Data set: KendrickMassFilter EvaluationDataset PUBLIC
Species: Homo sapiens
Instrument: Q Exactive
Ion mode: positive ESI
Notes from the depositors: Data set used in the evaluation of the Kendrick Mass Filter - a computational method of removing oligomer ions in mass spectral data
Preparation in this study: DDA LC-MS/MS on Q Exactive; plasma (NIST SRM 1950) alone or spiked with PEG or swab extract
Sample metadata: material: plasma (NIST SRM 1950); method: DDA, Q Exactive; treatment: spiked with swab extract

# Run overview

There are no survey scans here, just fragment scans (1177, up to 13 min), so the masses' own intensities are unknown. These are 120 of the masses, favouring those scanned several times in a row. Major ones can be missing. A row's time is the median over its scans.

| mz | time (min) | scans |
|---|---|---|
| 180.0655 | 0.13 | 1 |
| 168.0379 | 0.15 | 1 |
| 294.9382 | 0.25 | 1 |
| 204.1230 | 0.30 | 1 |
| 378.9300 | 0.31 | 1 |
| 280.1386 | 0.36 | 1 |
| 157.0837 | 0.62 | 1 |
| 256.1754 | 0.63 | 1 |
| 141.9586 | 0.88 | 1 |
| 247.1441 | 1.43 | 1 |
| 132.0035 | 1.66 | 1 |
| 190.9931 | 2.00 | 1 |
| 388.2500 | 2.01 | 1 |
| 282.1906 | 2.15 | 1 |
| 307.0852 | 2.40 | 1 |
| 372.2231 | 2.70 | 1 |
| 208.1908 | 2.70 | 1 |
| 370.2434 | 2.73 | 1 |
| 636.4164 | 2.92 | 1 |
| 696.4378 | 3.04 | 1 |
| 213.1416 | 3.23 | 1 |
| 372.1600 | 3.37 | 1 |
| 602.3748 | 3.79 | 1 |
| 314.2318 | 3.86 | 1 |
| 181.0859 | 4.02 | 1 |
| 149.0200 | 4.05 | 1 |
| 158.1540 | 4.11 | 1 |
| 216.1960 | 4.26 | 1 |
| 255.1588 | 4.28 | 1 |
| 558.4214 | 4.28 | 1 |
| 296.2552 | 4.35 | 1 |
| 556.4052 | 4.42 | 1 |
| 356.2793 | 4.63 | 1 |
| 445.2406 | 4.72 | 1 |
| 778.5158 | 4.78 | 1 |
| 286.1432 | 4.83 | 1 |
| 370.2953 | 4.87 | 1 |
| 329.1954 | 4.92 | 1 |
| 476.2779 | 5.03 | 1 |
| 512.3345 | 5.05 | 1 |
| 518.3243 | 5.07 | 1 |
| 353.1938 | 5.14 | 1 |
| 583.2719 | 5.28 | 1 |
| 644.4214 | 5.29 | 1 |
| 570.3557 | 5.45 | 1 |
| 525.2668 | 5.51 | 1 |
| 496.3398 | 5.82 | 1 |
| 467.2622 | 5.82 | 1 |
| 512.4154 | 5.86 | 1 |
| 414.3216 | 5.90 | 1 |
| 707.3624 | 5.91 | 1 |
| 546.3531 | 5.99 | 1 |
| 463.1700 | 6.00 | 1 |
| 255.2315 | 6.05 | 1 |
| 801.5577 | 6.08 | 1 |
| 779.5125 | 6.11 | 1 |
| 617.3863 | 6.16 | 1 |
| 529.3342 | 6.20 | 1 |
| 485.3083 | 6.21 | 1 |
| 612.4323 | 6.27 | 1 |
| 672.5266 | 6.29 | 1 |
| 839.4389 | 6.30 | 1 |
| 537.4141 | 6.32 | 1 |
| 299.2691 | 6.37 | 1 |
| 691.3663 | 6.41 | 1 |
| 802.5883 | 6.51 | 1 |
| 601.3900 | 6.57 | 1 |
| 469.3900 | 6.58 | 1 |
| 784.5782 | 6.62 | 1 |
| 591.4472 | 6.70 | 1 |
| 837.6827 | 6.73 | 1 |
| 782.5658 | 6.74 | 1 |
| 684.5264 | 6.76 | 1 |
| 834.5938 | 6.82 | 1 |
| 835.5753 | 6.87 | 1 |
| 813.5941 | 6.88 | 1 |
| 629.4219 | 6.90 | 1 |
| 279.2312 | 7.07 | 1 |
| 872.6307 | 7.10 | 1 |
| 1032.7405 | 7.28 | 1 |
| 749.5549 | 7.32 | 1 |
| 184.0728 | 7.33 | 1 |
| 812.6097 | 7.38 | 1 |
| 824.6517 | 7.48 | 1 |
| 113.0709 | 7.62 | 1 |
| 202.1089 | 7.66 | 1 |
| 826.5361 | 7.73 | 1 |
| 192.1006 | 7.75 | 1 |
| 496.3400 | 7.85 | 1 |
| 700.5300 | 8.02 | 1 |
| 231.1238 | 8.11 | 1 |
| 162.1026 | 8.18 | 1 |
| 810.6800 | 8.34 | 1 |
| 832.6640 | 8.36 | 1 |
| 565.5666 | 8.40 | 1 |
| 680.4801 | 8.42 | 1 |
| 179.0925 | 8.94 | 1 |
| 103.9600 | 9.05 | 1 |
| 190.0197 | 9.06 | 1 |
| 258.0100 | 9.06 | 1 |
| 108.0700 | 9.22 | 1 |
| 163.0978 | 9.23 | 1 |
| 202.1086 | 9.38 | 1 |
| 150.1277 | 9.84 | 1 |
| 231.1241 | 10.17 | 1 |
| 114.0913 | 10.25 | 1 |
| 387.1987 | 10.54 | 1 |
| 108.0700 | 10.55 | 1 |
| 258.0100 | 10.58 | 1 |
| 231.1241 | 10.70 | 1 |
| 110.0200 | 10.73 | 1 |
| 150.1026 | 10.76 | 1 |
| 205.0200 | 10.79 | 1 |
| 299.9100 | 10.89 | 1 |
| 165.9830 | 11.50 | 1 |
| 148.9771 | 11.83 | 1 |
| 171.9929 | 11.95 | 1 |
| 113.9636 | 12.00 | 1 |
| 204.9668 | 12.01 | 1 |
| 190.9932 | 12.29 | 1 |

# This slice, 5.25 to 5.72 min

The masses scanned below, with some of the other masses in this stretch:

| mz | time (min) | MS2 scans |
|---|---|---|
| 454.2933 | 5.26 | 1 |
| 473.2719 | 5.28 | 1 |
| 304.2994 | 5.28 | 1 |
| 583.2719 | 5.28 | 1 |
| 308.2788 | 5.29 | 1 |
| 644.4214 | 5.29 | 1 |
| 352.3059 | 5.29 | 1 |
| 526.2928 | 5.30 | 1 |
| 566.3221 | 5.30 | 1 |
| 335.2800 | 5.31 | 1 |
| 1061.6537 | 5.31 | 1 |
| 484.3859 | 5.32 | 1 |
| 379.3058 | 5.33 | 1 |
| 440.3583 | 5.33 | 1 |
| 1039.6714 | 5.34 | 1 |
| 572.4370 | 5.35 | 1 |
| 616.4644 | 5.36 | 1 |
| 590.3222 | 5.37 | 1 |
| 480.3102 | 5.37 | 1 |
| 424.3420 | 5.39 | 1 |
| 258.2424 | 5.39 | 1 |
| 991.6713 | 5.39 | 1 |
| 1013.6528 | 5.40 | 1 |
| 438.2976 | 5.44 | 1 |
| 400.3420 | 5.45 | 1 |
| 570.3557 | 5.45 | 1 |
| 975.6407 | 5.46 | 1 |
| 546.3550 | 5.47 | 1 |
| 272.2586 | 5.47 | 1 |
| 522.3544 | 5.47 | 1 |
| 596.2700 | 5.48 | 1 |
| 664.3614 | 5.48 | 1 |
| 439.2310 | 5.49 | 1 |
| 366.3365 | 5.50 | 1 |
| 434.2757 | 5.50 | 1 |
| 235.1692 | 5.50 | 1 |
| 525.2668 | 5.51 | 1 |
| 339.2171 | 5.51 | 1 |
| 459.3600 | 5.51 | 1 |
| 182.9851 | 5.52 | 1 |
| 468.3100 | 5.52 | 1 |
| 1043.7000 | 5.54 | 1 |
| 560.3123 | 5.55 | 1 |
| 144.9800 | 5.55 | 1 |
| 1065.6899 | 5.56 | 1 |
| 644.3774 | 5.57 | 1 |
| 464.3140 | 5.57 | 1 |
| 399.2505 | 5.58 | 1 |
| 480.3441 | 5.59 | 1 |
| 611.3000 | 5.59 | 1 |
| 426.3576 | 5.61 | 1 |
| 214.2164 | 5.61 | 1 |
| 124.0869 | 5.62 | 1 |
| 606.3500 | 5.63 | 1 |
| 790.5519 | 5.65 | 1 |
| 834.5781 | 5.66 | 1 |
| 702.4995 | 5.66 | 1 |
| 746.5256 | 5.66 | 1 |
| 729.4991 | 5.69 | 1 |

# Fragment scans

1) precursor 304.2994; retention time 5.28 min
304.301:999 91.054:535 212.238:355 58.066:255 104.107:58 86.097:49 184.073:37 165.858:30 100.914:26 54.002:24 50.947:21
Benzododecinium, CCCCCCCCCCCC[N+](C)(C)Cc1ccccc1 or a close isomer (C21H38N, [M]+). Likely class: Benzene and substituted derivatives.
Fragment ions: 304.301: C21H38N+ (precursor); 212.238: C14H30N+ (loss of C7H8); 91.054: C7H7+; 86.097: C5H12N+; 58.066: C3H8N+

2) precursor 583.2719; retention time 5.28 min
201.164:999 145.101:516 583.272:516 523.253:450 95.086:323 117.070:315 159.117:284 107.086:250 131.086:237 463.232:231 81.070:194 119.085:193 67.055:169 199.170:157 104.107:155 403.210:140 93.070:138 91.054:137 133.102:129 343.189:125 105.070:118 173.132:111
C27H44NaO12+; most likely C27H44O12 as [M+Na]+. No structure assigned. This ion alone may not settle the call.
Fragment ions: 583.272: C27H44NaO12+ (precursor); 403.210: C21H32NaO6+; 343.189: C19H28NaO4+; 201.164: C15H21+; 199.170: C12H23O2+; 173.132: C13H17+; 159.117: C12H15+; 145.101: C11H13+; 133.102: C10H13+; 131.086: C10H11+; 119.085: C9H11+; 117.070: C9H9+; 107.086: C8H11+; 105.070: C8H9+; 95.086: C7H11+; 93.070: C7H9+; 91.054: C7H7+; 81.070: C6H9+; 67.055: C5H7+

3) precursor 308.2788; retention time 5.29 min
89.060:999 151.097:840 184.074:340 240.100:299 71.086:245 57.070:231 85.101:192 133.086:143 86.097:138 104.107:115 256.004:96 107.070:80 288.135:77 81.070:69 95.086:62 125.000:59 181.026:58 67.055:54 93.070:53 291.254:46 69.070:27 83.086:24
Small ions: 151.097 C6H15O4+, 107.070 C4H11O3+, 104.107 C5H14NO+, 95.086 C7H11+, 93.070 C7H9+, 89.060 C4H9O2+, 86.097 C5H12N+, 85.101 C6H13+, 81.070 C6H9+, 71.086 C5H11+, 67.055 C5H7+, 57.070 C4H9+. No confident formula. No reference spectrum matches.

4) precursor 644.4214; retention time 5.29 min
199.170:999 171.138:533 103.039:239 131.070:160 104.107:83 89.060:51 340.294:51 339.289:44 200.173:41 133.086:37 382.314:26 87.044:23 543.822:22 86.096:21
Best ion formula, uncertain: C30H62NO13+.
Fragment ions: 339.289: C21H39O3+; 199.170: C12H23O2+; 171.138: C10H19O2+; 131.070: C6H11O3+; 103.039: C4H7O3+; 89.060: C4H9O2+

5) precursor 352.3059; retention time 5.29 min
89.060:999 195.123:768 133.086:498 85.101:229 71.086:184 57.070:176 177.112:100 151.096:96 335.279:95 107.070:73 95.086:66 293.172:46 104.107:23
C18H42NO5+; most likely C18H38O5 as [M+NH4]+. No structure assigned. Likely class: Organooxygen compounds.
Fragment ions: 335.279: C18H39O5+ (loss of NH3); 195.123: C8H19O5+; 151.096: C6H15O4+; 107.070: C4H11O3+; 95.086: C7H11+; 85.101: C6H13+; 71.086: C5H11+; 57.070: C4H9+
Possible structures for C18H38O5 [M+NH4]+ (probability): 2-[2-[2-(2-decoxyethoxy)ethoxy]ethoxy]ethanol, CCCCCCCCCCOCCOCCOCCOCCO 37%; 2-[2-[2-[2-(8-methylnonoxy)ethoxy]ethoxy]ethoxy]ethanol, CC(C)CCCCCCCOCCOCCOCCOCCO 5%; other 58%

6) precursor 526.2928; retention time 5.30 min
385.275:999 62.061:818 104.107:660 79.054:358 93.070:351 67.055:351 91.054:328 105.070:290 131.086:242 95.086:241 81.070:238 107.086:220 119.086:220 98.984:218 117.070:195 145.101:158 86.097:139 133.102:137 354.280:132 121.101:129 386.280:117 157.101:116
Ion formula C27H45NO7P+; adduct and structure open. Likely class: Glycerophospholipids.
Fragment ions: 385.275: C25H37O3+; 354.280: C24H36NO+; 157.101: C12H13+; 145.101: C11H13+; 133.102: C10H13+; 131.086: C10H11+; 121.101: C9H13+; 119.086: C9H11+; 117.070: C9H9+; 107.086: C8H11+; 105.070: C8H9+; 104.107: C5H14NO+; 98.984: H4O4P+; 95.086: C7H11+; 93.070: C7H9+; 91.054: C7H7+; 86.097: C5H12N+; 81.070: C6H9+; 79.054: C6H7+; 67.055: C5H7+; 62.061: C2H8NO+

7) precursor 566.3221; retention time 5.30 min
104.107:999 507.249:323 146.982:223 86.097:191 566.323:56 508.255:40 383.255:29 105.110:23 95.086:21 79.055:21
A weak lead: LPC 20:4, C28H50NO7P, [M+Na]+.
Fragment ions: 566.323: C28H50NNaO7P+ (precursor); 507.249: C25H41NaO7P+ (loss of C3H9N); 146.982: C2H5NaO4P+; 104.107: C5H14NO+; 86.097: C5H12N+

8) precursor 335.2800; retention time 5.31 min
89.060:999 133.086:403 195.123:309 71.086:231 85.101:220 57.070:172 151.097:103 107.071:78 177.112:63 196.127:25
Appears at about the same time as scan 5, and the two masses fit one molecule, C18H38O5, as [M+NH4]+ there and [M+H]+ here. Tentatively 2-[2-[2-(2-decoxyethoxy)ethoxy]ethoxy]ethanol, CCCCCCCCCCOCCOCCOCCOCCO or a related isomer (C18H38O5, [M+H]+). Likely class: Organooxygen compounds.
Fragment ions: 195.123: C8H19O5+; 151.097: C6H15O4+; 107.071: C4H11O3+; 85.101: C6H13+; 71.086: C5H11+; 57.070: C4H9+

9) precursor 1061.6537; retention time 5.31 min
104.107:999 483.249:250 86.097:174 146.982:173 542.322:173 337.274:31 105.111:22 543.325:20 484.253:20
Ion formula C52H100N2NaO14P2+; adduct and structure open. Likely class: Glycerophospholipids.
Fragment ions: 146.982: C2H5NaO4P+; 104.107: C5H14NO+; 86.097: C5H12N+

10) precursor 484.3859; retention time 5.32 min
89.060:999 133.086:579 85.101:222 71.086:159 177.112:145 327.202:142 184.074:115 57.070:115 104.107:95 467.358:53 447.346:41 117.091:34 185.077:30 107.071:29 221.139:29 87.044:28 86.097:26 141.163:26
Tentatively CCCCCCCCCCOCCOCCOCCOCCOCCOCCOCCO or a related isomer (C24H50O8, [M+NH4]+). Likely class: Organooxygen compounds.
Fragment ions: 467.358: C24H51O8+ (loss of NH3); 327.202: C14H31O8+; 177.112: C8H17O4+; 133.086: C6H13O3+; 89.060: C4H9O2+; 85.101: C6H13+; 71.086: C5H11+; 57.070: C4H9+

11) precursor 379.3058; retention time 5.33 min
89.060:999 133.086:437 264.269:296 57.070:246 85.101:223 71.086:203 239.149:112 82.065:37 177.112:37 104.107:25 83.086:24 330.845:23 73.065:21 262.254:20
Tentatively 2-[2-[2-[2-(2-decoxyethoxy)ethoxy]ethoxy]ethoxy]ethanol, CCCCCCCCCCOCCOCCOCCOCCOCCO or a related isomer (C20H42O6, [M+H]+). Likely class: Organooxygen compounds.
Fragment ions: 239.149: C10H23O6+; 133.086: C6H13O3+; 89.060: C4H9O2+; 85.101: C6H13+; 71.086: C5H11+; 57.070: C4H9+

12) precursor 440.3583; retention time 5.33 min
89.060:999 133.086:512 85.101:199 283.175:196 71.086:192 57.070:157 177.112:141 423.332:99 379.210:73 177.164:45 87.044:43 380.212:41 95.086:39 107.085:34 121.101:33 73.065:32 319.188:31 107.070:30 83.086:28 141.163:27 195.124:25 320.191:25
Tentatively CCCCCCCCCCOCCOCCOCCOCCOCCOCCO or a related isomer (C22H46O7, [M+NH4]+). Likely class: Organooxygen compounds.
Fragment ions: 423.332: C22H47O7+ (loss of NH3); 283.175: C12H27O7+; 177.164: C13H21+; 177.112: C8H17O4+; 133.086: C6H13O3+; 89.060: C4H9O2+; 87.044: C4H7O2+; 85.101: C6H13+; 71.086: C5H11+; 57.070: C4H9+

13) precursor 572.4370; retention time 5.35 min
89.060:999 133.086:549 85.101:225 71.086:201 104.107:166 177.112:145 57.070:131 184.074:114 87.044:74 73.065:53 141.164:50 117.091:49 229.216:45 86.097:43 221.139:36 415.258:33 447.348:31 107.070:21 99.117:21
Ion formula C28H62NO10+; adduct and structure open. Likely class: Organooxygen compounds.
Fragment ions: 229.216: C14H29O2+; 177.112: C8H17O4+; 141.164: C10H21+; 133.086: C6H13O3+; 117.091: C6H13O2+; 89.060: C4H9O2+; 87.044: C4H7O2+; 85.101: C6H13+; 73.065: C4H9O+; 71.086: C5H11+; 57.070: C4H9+

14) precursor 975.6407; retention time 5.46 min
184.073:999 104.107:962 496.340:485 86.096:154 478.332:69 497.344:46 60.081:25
Small ions: 104.107 C5H14NO+, 86.096 C5H12N+. No confident formula. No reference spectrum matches.

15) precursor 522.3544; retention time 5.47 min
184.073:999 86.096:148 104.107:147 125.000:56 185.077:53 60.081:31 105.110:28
[M+H]+ of LPC 18:1, C26H52NO7P (rule-based lipid annotation). The chain is known only by its carbons and double bonds.
Fragment ions: 184.073: C5H15NO4P+; 125.000: C2H6O4P+; 104.107: C5H14NO+; 86.096: C5H12N+

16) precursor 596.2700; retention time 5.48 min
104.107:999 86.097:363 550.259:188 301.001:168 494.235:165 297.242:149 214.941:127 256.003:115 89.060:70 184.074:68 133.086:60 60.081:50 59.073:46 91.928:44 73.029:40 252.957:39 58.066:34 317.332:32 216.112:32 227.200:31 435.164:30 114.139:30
Small ions: 133.086 C6H13O3+, 104.107 C5H14NO+, 89.060 C4H9O2+, 86.097 C5H12N+. No confident formula. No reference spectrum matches.

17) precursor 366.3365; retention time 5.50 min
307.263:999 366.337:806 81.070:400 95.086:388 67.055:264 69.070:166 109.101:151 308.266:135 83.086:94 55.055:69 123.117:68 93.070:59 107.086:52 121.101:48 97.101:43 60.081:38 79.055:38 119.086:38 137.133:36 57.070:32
A weak lead: FA 18:2 ester of choline, C23H44NO2, [M]+.
Fragment ions: 366.337: C23H44NO2+ (precursor); 307.263: C20H35O2+ (loss of C3H9N); 123.117: C9H15+; 121.101: C9H13+; 109.101: C8H13+; 107.086: C8H11+; 97.101: C7H13+; 95.086: C7H11+; 93.070: C7H9+; 83.086: C6H11+; 81.070: C6H9+; 69.070: C5H9+; 67.055: C5H7+; 55.055: C4H7+

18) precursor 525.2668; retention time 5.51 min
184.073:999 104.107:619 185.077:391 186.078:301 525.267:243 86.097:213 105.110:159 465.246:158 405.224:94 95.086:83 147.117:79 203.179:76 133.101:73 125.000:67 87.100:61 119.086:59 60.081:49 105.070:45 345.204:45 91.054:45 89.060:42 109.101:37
Losses from the precursor: C2H4O2 to 465.246. Small ions: 147.117 C11H15+, 133.101 C10H13+, 119.086 C9H11+, 104.107 C5H14NO+, 95.086 C7H11+, 86.097 C5H12N+. No confident formula. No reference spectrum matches.

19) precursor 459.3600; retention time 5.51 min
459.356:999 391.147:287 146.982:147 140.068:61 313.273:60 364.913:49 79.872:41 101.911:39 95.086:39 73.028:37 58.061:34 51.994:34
Small ions: 95.086 C7H11+, 73.028 C3H5O2+. No confident formula. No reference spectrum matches.

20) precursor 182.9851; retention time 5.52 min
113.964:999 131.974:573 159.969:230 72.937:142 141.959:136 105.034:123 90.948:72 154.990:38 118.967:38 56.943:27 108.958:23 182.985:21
Reads as inorganic or metal-containing ion.

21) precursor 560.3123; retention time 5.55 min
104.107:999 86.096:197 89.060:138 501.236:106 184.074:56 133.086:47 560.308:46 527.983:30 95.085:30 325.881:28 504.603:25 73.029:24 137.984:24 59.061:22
Comes out with scan 15, and together they fit one molecule, C26H52NO7P, as [M+H]+ there and [M+K]+ here. Probably LPC 18:1, C26H52NO7P, as [M+K]+.
Fragment ions: 560.308: C26H52KNO7P+ (precursor); 104.107: C5H14NO+; 86.096: C5H12N+

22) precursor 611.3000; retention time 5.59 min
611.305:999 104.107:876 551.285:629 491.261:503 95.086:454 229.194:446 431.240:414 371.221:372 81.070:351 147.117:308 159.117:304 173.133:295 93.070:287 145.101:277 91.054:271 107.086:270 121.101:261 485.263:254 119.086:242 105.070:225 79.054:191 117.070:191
Small ions: 173.133 C13H17+, 159.117 C12H15+, 147.117 C11H15+, 145.101 C11H13+, 121.101 C9H13+, 119.086 C9H11+, 117.070 C9H9+, 107.086 C8H11+, 105.070 C8H9+, 104.107 C5H14NO+, 95.086 C7H11+, 93.070 C7H9+, 91.054 C7H7+, 81.070 C6H9+, 79.054 C6H7+. No confident formula. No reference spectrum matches.

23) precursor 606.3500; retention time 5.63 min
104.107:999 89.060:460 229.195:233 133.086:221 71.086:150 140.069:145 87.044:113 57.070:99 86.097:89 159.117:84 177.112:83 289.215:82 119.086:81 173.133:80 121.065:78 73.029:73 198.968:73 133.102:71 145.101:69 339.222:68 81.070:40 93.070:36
Small ions: 173.133 C13H17+, 159.117 C12H15+, 145.101 C11H13+, 133.102 C10H13+, 133.086 C6H13O3+, 121.065 C8H9O+, 119.086 C9H11+, 104.107 C5H14NO+, 89.060 C4H9O2+, 87.044 C4H7O2+, 86.097 C5H12N+, 73.029 C3H5O2+, 71.086 C5H11+, 57.070 C4H9+. No confident formula. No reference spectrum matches.

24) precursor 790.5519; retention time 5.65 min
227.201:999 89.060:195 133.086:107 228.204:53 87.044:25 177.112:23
Likely CCCCCCCCCCCC(=O)OCCOCCOCCOCCOCCOCCOCCOCCOCCOCCOCCOCCOCCO or a close isomer (C38H76O15, [M+NH4]+). Likely class: Fatty Acyls.
Fragment ions: 227.201: C14H27O2+; 133.086: C6H13O3+; 89.060: C4H9O2+

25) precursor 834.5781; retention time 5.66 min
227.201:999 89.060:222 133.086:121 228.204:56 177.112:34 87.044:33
Likely CCCCCCCCCCCC(=O)OCCOCCOCCOCCOCCOCCOCCOCCOCCOCCOCCOCCOCCOCCO or a close isomer (C40H80O16, [M+NH4]+). Likely class: Fatty Acyls.
Fragment ions: 227.201: C14H27O2+; 133.086: C6H13O3+; 89.060: C4H9O2+

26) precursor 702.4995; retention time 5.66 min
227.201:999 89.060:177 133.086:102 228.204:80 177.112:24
Likely CCCCCCCCCCCC(=O)OCCOCCOCCOCCOCCOCCOCCOCCOCCOCCOCCO or a close isomer (C34H68O13, [M+NH4]+). Likely class: Fatty Acyls.
Fragment ions: 227.201: C14H27O2+; 133.086: C6H13O3+; 89.060: C4H9O2+

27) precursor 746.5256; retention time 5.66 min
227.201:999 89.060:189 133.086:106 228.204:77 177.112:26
Likely CCCCCCCCCCCC(=O)OCCOCCOCCOCCOCCOCCOCCOCCOCCOCCOCCOCCO or a close isomer (C36H72O14, [M+NH4]+). Likely class: Fatty Acyls.
Fragment ions: 227.201: C14H27O2+; 133.086: C6H13O3+; 89.060: C4H9O2+

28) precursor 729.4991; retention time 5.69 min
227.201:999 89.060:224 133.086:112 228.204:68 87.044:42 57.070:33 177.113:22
Elutes with scan 27, and together they fit one molecule, C36H72O14, as [M+NH4]+ there and [M+H]+ here. Likely CCCCCCCCCCCC(=O)OCCOCCOCCOCCOCCOCCOCCOCCOCCOCCOCCOCCO or a close isomer (C36H72O14, [M+H]+). Likely class: Fatty Acyls.
Fragment ions: 227.201: C14H27O2+; 133.086: C6H13O3+; 89.060: C4H9O2+; 87.044: C4H7O2+

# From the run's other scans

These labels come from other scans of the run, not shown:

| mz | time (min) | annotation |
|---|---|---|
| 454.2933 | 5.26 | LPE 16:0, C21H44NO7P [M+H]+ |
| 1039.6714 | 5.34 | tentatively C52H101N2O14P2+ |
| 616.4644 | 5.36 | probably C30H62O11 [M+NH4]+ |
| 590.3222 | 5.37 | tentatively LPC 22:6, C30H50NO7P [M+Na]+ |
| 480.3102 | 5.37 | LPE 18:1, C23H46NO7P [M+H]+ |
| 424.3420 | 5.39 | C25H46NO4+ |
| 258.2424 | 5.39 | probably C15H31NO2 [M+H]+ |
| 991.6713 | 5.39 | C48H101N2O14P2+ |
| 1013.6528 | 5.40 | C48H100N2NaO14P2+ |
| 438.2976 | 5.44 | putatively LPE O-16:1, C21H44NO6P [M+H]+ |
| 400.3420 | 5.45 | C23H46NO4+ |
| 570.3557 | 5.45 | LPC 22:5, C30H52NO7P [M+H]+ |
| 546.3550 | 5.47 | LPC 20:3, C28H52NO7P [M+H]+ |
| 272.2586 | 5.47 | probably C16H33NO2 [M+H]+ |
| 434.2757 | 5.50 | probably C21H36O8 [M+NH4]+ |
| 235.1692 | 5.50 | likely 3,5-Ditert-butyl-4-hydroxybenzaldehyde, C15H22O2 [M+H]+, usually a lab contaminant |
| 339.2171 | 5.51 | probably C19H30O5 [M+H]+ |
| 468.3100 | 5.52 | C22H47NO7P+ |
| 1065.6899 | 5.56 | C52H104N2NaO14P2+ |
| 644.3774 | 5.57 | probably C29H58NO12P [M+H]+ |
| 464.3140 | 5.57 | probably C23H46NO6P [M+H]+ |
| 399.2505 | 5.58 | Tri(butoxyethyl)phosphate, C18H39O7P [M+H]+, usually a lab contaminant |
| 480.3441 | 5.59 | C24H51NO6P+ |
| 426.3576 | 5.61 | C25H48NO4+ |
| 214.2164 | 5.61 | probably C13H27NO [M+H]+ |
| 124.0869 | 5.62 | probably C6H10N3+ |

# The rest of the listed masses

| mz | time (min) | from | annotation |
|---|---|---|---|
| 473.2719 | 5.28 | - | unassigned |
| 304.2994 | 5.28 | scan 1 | Benzododecinium or an isomer, C21H38N [M]+, usually a lab contaminant |
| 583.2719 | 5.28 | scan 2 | probably C27H44O12 [M+Na]+ |
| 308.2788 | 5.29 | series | likely a PEG-type polymer or detergent, in a series 44.026 Da apart in neutral mass |
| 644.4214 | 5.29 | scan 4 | tentatively C30H62NO13+ |
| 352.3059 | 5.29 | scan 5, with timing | probably [M+NH4]+ of the molecule that gives 335.2800 (C18H38O5), usually a lab contaminant |
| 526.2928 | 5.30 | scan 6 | C27H45NO7P+ |
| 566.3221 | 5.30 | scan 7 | tentatively LPC 20:4, C28H50NO7P [M+Na]+ |
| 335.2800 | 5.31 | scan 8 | tentatively 2-[2-[2-(2-decoxyethoxy)ethoxy]ethoxy]ethanol or an isomer, C18H38O5 [M+H]+, usually a lab contaminant |
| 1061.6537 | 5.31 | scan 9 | C52H100N2NaO14P2+ |
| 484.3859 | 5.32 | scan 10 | tentatively CCCCCCCCCCOCCOCCOCCOCCOCCOCCOCCO or an isomer, C24H50O8 [M+NH4]+, usually a lab contaminant |
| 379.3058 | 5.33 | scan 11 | tentatively 2-[2-[2-[2-(2-decoxyethoxy)ethoxy]ethoxy]ethoxy]ethanol or an isomer, C20H42O6 [M+H]+, usually a lab contaminant |
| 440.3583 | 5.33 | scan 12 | tentatively CCCCCCCCCCOCCOCCOCCOCCOCCOCCO or an isomer, C22H46O7 [M+NH4]+, usually a lab contaminant |
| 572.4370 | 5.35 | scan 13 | C28H62NO10+ |
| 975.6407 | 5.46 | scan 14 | unassigned |
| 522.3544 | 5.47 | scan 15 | LPC 18:1, C26H52NO7P [M+H]+ |
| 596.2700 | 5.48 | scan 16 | unassigned |
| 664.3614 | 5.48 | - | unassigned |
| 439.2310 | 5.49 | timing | probably [M+Na]+ of the molecule that gives 434.2757 (C21H36O8) |
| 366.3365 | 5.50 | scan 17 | tentatively FA 18:2 ester of choline, C23H44NO2 [M]+ |
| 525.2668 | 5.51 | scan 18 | unassigned |
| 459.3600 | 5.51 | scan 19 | unassigned |
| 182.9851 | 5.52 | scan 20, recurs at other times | probably an inorganic or metal-containing ion (perhaps background, or a peak's tail) |
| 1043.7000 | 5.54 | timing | probably [2M+H]+ of the molecule that gives 522.3544 (LPC 18:1) |
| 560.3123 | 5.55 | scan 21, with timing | probably [M+K]+ of the molecule that gives 522.3544 (LPC 18:1) |
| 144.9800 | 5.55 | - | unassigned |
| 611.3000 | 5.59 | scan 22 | unassigned |
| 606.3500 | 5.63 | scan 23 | unassigned |
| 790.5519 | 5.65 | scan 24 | likely CCCCCCCCCCCC(=O)OCCOCCOCCOCCOCCOCCOCCOCCOCCOCCOCCOCCOCCO or an isomer, C38H76O15 [M+NH4]+, usually a lab contaminant |
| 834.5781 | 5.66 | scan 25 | likely CCCCCCCCCCCC(=O)OCCOCCOCCOCCOCCOCCOCCOCCOCCOCCOCCOCCOCCOCCO or an isomer, C40H80O16 [M+NH4]+, usually a lab contaminant |
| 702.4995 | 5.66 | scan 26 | likely CCCCCCCCCCCC(=O)OCCOCCOCCOCCOCCOCCOCCOCCOCCOCCOCCO or an isomer, C34H68O13 [M+NH4]+, usually a lab contaminant |
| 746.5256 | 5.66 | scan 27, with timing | probably [M+NH4]+ of the molecule that gives 729.4991 (C36H72O14), usually a lab contaminant |
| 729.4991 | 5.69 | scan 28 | likely CCCCCCCCCCCC(=O)OCCOCCOCCOCCOCCOCCOCCOCCOCCOCCOCCOCCO or an isomer, C36H72O14 [M+H]+, usually a lab contaminant |

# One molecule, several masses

- At 5.31 min, 2 masses probably come from one molecule, tentatively 2-[2-[2-(2-decoxyethoxy)ethoxy]ethoxy]ethanol or an isomer (C18H38O5), usually a lab contaminant: 335.2800 [M+H]+ and 352.3059 [M+NH4]+.
- At 5.47 min, 3 masses probably come from one molecule, LPC 18:1 (C26H52NO7P): 522.3544 [M+H]+, 560.3123 [M+K]+ and 1043.7000 [2M+H]+.
- At 5.50 min, 2 masses probably come from one molecule, C21H36O8: 434.2757 [M+NH4]+ and 439.2310 [M+Na]+.
- At 5.69 min, 2 masses probably come from one molecule, likely CCCCCCCCCCCC(=O)OCCOCCOCCOCCOCCOCCOCCOCCOCCOCCOCCOCCO or an isomer (C36H72O14), usually a lab contaminant: 729.4991 [M+H]+ and 746.5256 [M+NH4]+.